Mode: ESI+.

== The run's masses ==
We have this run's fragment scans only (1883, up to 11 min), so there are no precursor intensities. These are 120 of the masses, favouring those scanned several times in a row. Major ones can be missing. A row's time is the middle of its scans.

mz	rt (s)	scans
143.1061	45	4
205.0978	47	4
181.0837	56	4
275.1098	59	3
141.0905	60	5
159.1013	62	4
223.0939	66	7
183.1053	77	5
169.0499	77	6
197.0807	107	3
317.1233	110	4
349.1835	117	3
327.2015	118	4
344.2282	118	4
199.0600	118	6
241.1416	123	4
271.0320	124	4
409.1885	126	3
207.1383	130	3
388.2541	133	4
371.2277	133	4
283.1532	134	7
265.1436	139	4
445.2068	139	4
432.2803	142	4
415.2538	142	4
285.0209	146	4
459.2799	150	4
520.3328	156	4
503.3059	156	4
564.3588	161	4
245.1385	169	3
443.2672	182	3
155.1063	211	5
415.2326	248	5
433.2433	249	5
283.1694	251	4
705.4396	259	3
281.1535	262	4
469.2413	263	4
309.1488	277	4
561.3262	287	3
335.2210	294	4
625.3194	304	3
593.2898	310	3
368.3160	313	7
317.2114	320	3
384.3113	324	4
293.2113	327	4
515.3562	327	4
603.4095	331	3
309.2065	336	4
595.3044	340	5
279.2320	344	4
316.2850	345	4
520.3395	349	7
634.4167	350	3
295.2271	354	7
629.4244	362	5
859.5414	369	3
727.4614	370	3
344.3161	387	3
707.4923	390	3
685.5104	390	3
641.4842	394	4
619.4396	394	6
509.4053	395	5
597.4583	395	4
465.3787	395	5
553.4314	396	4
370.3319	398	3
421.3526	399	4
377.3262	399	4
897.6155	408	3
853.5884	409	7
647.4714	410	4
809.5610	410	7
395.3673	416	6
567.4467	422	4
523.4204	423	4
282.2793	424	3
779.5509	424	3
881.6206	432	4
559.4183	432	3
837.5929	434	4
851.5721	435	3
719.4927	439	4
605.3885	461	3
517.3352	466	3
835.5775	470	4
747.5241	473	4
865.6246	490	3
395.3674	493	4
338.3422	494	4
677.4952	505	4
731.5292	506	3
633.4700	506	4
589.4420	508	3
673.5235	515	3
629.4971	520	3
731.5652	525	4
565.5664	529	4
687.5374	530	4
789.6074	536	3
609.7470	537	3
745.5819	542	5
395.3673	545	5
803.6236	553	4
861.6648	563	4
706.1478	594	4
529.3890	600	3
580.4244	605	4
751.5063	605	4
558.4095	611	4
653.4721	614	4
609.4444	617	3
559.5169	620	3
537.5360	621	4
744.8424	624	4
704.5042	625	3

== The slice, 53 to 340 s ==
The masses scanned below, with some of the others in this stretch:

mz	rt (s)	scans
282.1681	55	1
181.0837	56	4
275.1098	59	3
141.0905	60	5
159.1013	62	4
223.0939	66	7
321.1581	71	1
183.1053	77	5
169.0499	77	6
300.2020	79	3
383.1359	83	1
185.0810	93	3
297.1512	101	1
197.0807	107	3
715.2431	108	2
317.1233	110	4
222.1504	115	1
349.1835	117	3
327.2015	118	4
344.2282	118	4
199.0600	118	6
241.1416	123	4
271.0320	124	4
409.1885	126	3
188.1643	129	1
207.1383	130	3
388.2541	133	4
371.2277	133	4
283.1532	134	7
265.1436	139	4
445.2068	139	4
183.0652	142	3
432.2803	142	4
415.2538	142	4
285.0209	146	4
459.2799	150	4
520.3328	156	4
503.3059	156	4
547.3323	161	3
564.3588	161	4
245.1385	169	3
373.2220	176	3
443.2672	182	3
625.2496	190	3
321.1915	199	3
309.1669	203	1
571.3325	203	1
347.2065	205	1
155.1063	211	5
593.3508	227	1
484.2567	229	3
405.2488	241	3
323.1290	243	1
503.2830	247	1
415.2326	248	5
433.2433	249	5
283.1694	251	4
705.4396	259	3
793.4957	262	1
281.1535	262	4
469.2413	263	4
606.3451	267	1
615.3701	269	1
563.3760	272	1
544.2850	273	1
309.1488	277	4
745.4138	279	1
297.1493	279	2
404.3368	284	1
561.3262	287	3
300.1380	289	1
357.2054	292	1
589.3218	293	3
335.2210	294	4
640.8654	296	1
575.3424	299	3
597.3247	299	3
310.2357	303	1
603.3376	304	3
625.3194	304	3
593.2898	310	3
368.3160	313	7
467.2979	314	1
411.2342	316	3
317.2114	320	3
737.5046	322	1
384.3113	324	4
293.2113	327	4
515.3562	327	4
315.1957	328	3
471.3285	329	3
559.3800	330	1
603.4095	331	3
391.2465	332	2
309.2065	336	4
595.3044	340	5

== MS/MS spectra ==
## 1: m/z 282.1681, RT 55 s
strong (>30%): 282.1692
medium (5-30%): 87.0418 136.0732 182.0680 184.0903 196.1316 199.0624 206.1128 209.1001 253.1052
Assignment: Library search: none. Formula: undetermined.

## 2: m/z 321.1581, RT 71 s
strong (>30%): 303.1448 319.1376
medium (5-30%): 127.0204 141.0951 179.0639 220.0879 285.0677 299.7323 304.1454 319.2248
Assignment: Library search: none. Formula: undetermined. Mass differences fit C6H12O6 to 141.0951.

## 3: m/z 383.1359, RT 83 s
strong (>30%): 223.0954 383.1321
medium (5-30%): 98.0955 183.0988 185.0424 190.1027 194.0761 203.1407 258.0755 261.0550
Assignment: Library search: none. Formula: undetermined. Fragments with one fitting formula: 98.0955 C6H12N+.

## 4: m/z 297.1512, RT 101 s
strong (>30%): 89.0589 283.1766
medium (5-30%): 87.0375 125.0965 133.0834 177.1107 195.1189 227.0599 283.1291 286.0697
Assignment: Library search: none. Formula: undetermined. Fragments with one fitting formula: 89.0589 C4H9O2+. Possible markers: 89.0589 (polyethylene glycol unit).

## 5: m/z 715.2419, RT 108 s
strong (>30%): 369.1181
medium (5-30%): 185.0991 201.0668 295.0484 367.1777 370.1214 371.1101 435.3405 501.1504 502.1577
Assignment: Best ion formula, uncertain: C32H43O18+. A better scan would help confirm this.

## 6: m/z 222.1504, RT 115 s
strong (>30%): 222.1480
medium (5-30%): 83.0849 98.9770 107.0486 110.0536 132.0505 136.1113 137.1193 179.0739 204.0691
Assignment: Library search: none. Formula: undetermined.

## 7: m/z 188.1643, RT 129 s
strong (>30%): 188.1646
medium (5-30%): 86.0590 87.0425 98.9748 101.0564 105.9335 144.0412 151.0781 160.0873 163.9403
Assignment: Best ion formula, uncertain: C10H22NO2+.

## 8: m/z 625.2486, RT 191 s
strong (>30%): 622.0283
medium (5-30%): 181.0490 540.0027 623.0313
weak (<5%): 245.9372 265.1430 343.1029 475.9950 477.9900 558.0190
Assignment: Best ion formula, uncertain: C30H41O14+. Some main peaks are unassigned, so the spectrum may be mixed.

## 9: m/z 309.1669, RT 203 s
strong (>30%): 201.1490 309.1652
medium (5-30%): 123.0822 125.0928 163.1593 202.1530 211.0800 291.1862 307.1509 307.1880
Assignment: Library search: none. Formula: undetermined.

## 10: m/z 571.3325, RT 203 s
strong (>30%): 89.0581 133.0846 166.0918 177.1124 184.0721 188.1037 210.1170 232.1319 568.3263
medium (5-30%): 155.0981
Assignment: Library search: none. Formula: undetermined.

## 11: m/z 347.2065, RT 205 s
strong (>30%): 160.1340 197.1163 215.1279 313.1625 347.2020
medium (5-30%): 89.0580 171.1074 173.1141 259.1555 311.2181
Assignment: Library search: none. Formula: undetermined.

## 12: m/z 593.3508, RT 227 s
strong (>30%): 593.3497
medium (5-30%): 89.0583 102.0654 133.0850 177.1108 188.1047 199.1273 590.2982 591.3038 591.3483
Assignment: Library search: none. Formula: undetermined. Fragments with one fitting formula: 133.0850 C6H13O3+, 102.0654 C3H8N3O+. Possible markers: 133.0850 (polyethylene glycol unit).

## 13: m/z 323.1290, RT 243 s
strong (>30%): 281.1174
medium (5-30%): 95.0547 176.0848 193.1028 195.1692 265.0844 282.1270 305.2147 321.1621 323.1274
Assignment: Ion formula C20H19O4+; adduct and structure open. A better scan would help confirm this.

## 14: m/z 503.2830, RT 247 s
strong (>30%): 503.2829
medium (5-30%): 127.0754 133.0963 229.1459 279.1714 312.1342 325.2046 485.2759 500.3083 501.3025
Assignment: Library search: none. Formula: undetermined. Fragments with one fitting formula: 133.0963 C5H13N2O2+, 127.0754 C7H11O2+.

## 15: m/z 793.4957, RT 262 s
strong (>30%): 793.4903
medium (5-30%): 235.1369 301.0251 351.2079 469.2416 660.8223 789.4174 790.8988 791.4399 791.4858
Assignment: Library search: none. Formula: undetermined.

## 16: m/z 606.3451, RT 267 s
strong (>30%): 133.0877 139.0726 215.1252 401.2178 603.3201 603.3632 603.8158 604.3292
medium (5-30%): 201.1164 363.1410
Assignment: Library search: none. Formula: undetermined.

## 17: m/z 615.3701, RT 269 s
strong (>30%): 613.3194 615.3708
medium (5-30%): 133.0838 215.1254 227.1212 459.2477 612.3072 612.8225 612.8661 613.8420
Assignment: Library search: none. Formula: undetermined.

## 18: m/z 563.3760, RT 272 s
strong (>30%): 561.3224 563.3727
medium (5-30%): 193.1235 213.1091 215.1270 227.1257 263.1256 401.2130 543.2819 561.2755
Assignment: Ion formula C27H56NaO10+; adduct and structure open. This ion alone may not settle the call.

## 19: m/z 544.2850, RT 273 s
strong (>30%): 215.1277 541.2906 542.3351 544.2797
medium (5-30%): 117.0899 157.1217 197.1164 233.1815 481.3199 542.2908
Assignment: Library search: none. Formula: undetermined. Fragments with one fitting formula: 157.1217 C9H17O2+.

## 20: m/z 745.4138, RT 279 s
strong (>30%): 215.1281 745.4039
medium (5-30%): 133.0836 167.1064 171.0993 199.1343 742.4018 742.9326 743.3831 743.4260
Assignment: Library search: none. Formula: undetermined. Fragments with one fitting formula: 167.1064 C10H15O2+.

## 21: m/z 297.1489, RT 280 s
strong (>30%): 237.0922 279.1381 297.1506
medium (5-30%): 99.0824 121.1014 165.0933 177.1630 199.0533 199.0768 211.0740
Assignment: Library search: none. Formula: undetermined. Mass differences fit H2O to 279.1381.

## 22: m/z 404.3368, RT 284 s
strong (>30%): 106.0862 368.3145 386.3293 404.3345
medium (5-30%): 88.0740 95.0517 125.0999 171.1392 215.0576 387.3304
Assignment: Likely formula C22H45NO5 ([M+H]+, ion C22H46NO5+).

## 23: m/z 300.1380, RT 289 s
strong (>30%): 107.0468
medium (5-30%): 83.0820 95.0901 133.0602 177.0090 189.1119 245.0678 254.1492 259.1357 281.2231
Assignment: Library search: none. Formula: undetermined.

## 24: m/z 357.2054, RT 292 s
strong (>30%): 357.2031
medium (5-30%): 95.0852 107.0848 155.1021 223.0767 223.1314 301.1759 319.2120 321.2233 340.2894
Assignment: Best ion formula, uncertain: C22H29O4+.

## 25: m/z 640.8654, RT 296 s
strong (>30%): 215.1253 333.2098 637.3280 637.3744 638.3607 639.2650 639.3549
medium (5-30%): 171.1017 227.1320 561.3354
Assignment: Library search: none. Formula: undetermined.

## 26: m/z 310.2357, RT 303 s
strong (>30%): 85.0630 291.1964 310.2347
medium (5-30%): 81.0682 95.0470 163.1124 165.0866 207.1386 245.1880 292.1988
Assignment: Ion formula C16H33NNaO3+; adduct and structure open. This ion alone may not settle the call.

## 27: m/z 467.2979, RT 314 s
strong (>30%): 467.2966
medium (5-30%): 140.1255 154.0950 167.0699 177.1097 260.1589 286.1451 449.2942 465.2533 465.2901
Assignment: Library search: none. Formula: undetermined. Fragments with one fitting formula: 167.0699 C9H11O3+.

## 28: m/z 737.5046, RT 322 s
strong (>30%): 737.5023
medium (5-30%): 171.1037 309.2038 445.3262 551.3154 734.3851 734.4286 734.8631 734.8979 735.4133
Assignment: Best ion formula, uncertain: C36H74NaO13+. This ion alone may not settle the call.

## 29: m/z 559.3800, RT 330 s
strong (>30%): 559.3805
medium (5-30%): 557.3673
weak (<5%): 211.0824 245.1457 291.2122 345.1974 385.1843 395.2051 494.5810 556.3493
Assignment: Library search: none. Formula: undetermined.

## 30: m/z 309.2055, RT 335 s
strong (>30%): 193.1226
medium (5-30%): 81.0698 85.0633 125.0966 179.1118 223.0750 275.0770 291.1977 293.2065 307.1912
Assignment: Best ion formula, uncertain: C18H29O4+.

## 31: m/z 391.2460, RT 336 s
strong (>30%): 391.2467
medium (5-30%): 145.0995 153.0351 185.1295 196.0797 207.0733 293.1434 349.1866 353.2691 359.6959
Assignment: Best ion formula, uncertain: C23H35O5+. A better scan would help confirm this.

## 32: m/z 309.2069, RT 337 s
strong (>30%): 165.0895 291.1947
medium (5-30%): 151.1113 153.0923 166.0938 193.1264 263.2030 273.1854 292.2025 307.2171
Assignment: Likely formula C18H28O4 ([M+H]+, ion C18H29O4+). A better scan would help confirm this.
Assigned peaks:
- 292.2025 C18H28O3+•
- 291.1947 C18H27O3+ (H2O lost)
- 165.0895 C10H13O2+
- 151.1113 C10H15O+

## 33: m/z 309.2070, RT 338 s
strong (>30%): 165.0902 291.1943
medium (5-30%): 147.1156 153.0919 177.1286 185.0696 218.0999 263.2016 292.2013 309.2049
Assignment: Likely formula C18H28O4 ([M+H]+, ion C18H29O4+). A better scan would help confirm this.
Assigned peaks:
- 309.2049 C18H29O4+ (precursor)
- 292.2013 C18H28O3+•
- 291.1943 C18H27O3+ (H2O lost)
- 165.0902 C10H13O2+
- 147.1156 C11H15+

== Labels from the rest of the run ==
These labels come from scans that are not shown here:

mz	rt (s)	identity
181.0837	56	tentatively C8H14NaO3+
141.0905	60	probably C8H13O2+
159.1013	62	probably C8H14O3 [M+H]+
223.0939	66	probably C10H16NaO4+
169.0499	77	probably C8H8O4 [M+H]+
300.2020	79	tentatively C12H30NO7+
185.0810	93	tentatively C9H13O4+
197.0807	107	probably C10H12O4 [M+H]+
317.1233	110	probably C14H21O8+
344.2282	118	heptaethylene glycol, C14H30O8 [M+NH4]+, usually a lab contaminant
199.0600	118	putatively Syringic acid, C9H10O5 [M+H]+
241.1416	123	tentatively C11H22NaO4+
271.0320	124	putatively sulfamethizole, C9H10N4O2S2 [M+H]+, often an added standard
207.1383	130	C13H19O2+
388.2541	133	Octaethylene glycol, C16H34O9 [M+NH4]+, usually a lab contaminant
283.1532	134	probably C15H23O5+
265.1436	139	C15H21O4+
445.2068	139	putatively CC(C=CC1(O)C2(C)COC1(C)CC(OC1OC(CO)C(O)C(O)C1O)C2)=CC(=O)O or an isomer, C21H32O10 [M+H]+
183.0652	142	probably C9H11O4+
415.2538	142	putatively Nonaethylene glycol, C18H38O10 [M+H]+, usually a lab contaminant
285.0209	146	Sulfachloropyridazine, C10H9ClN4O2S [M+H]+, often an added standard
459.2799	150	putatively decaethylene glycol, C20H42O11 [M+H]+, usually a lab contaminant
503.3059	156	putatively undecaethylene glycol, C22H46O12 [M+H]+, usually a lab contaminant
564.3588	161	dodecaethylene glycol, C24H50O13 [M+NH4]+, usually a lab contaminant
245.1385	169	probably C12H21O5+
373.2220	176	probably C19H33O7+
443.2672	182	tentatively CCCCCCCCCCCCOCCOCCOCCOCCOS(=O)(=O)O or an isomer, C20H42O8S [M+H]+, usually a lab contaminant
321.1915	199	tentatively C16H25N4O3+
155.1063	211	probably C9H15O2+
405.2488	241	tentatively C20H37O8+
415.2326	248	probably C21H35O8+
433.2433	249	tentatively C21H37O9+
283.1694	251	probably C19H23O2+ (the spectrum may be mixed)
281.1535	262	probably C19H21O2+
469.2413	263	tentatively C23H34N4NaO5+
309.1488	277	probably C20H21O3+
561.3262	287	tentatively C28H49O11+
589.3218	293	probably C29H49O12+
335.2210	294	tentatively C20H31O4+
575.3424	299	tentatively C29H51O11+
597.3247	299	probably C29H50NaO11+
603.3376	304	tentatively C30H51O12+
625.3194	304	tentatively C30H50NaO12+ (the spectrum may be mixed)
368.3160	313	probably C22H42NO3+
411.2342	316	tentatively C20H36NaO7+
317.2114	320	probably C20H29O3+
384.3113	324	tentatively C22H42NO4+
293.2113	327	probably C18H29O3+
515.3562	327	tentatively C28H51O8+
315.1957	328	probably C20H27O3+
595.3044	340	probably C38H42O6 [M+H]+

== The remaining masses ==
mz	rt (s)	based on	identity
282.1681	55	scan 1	unknown
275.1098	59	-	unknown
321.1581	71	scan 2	unknown
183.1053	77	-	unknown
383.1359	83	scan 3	unknown
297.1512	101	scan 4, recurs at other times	unknown (perhaps background, or a peak's tail)
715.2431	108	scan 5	tentatively C32H43O18+
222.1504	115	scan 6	unknown
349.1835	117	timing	probably [M+Na]+ of the molecule that gives 344.2282 (heptaethylene glycol), usually a lab contaminant
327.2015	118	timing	probably [M+H]+ of the molecule that gives 344.2282 (heptaethylene glycol), usually a lab contaminant
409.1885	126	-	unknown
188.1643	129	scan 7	tentatively C10H22NO2+
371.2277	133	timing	probably [M+H]+ of the molecule that gives 388.2541 (Octaethylene glycol), usually a lab contaminant
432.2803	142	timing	probably [M+NH4]+ of the molecule that gives 415.2538 (putatively Nonaethylene glycol), usually a lab contaminant
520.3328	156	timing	probably [M+NH4]+ of the molecule that gives 503.3059 (putatively undecaethylene glycol), usually a lab contaminant
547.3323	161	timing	probably [M+H]+ of the molecule that gives 564.3588 (dodecaethylene glycol), usually a lab contaminant
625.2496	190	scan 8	tentatively C30H41O14+ (the spectrum may be mixed)
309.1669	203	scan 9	unknown
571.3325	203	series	likely an ethoxylated polymer, in a series with steps of C2H4O
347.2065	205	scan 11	unknown
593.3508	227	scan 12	unknown
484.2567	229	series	likely an ethoxylated polymer, in a series with steps of C2H4O
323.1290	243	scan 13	probably C20H19O4+
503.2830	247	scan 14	unknown
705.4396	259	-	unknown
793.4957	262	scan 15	unknown
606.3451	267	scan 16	unknown
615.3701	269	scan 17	unknown
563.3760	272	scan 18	probably C27H56NaO10+
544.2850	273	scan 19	unknown
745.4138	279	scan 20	unknown
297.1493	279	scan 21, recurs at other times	unknown (perhaps background, or a peak's tail)
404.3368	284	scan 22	probably C22H45NO5 [M+H]+
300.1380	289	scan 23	unknown
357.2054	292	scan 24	tentatively C22H29O4+
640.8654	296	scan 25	unknown
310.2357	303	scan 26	probably C16H33NNaO3+
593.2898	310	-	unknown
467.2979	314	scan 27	unknown
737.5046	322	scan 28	tentatively C36H74NaO13+
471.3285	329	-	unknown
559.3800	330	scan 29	unknown
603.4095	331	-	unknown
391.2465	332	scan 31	tentatively C23H35O5+
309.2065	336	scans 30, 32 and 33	probably C18H28O4 [M+H]+

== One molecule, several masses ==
- At 118 s, 3 masses probably come from one molecule, heptaethylene glycol (C14H30O8), usually a lab contaminant: 344.2282 [M+NH4]+, 327.2015 [M+H]+ and 349.1835 [M+Na]+.
- At 133 s, 2 masses probably come from one molecule, Octaethylene glycol (C16H34O9), usually a lab contaminant: 388.2541 [M+NH4]+ and 371.2277 [M+H]+.
- At 142 s, 2 masses probably come from one molecule, putatively Nonaethylene glycol (C18H38O10), usually a lab contaminant: 415.2538 [M+H]+ and 432.2803 [M+NH4]+.
- At 156 s, 2 masses probably come from one molecule, putatively undecaethylene glycol (C22H46O12), usually a lab contaminant: 503.3059 [M+H]+ and 520.3328 [M+NH4]+.
- At 161 s, 2 masses probably come from one molecule, dodecaethylene glycol (C24H50O13), usually a lab contaminant: 564.3588 [M+NH4]+ and 547.3323 [M+H]+.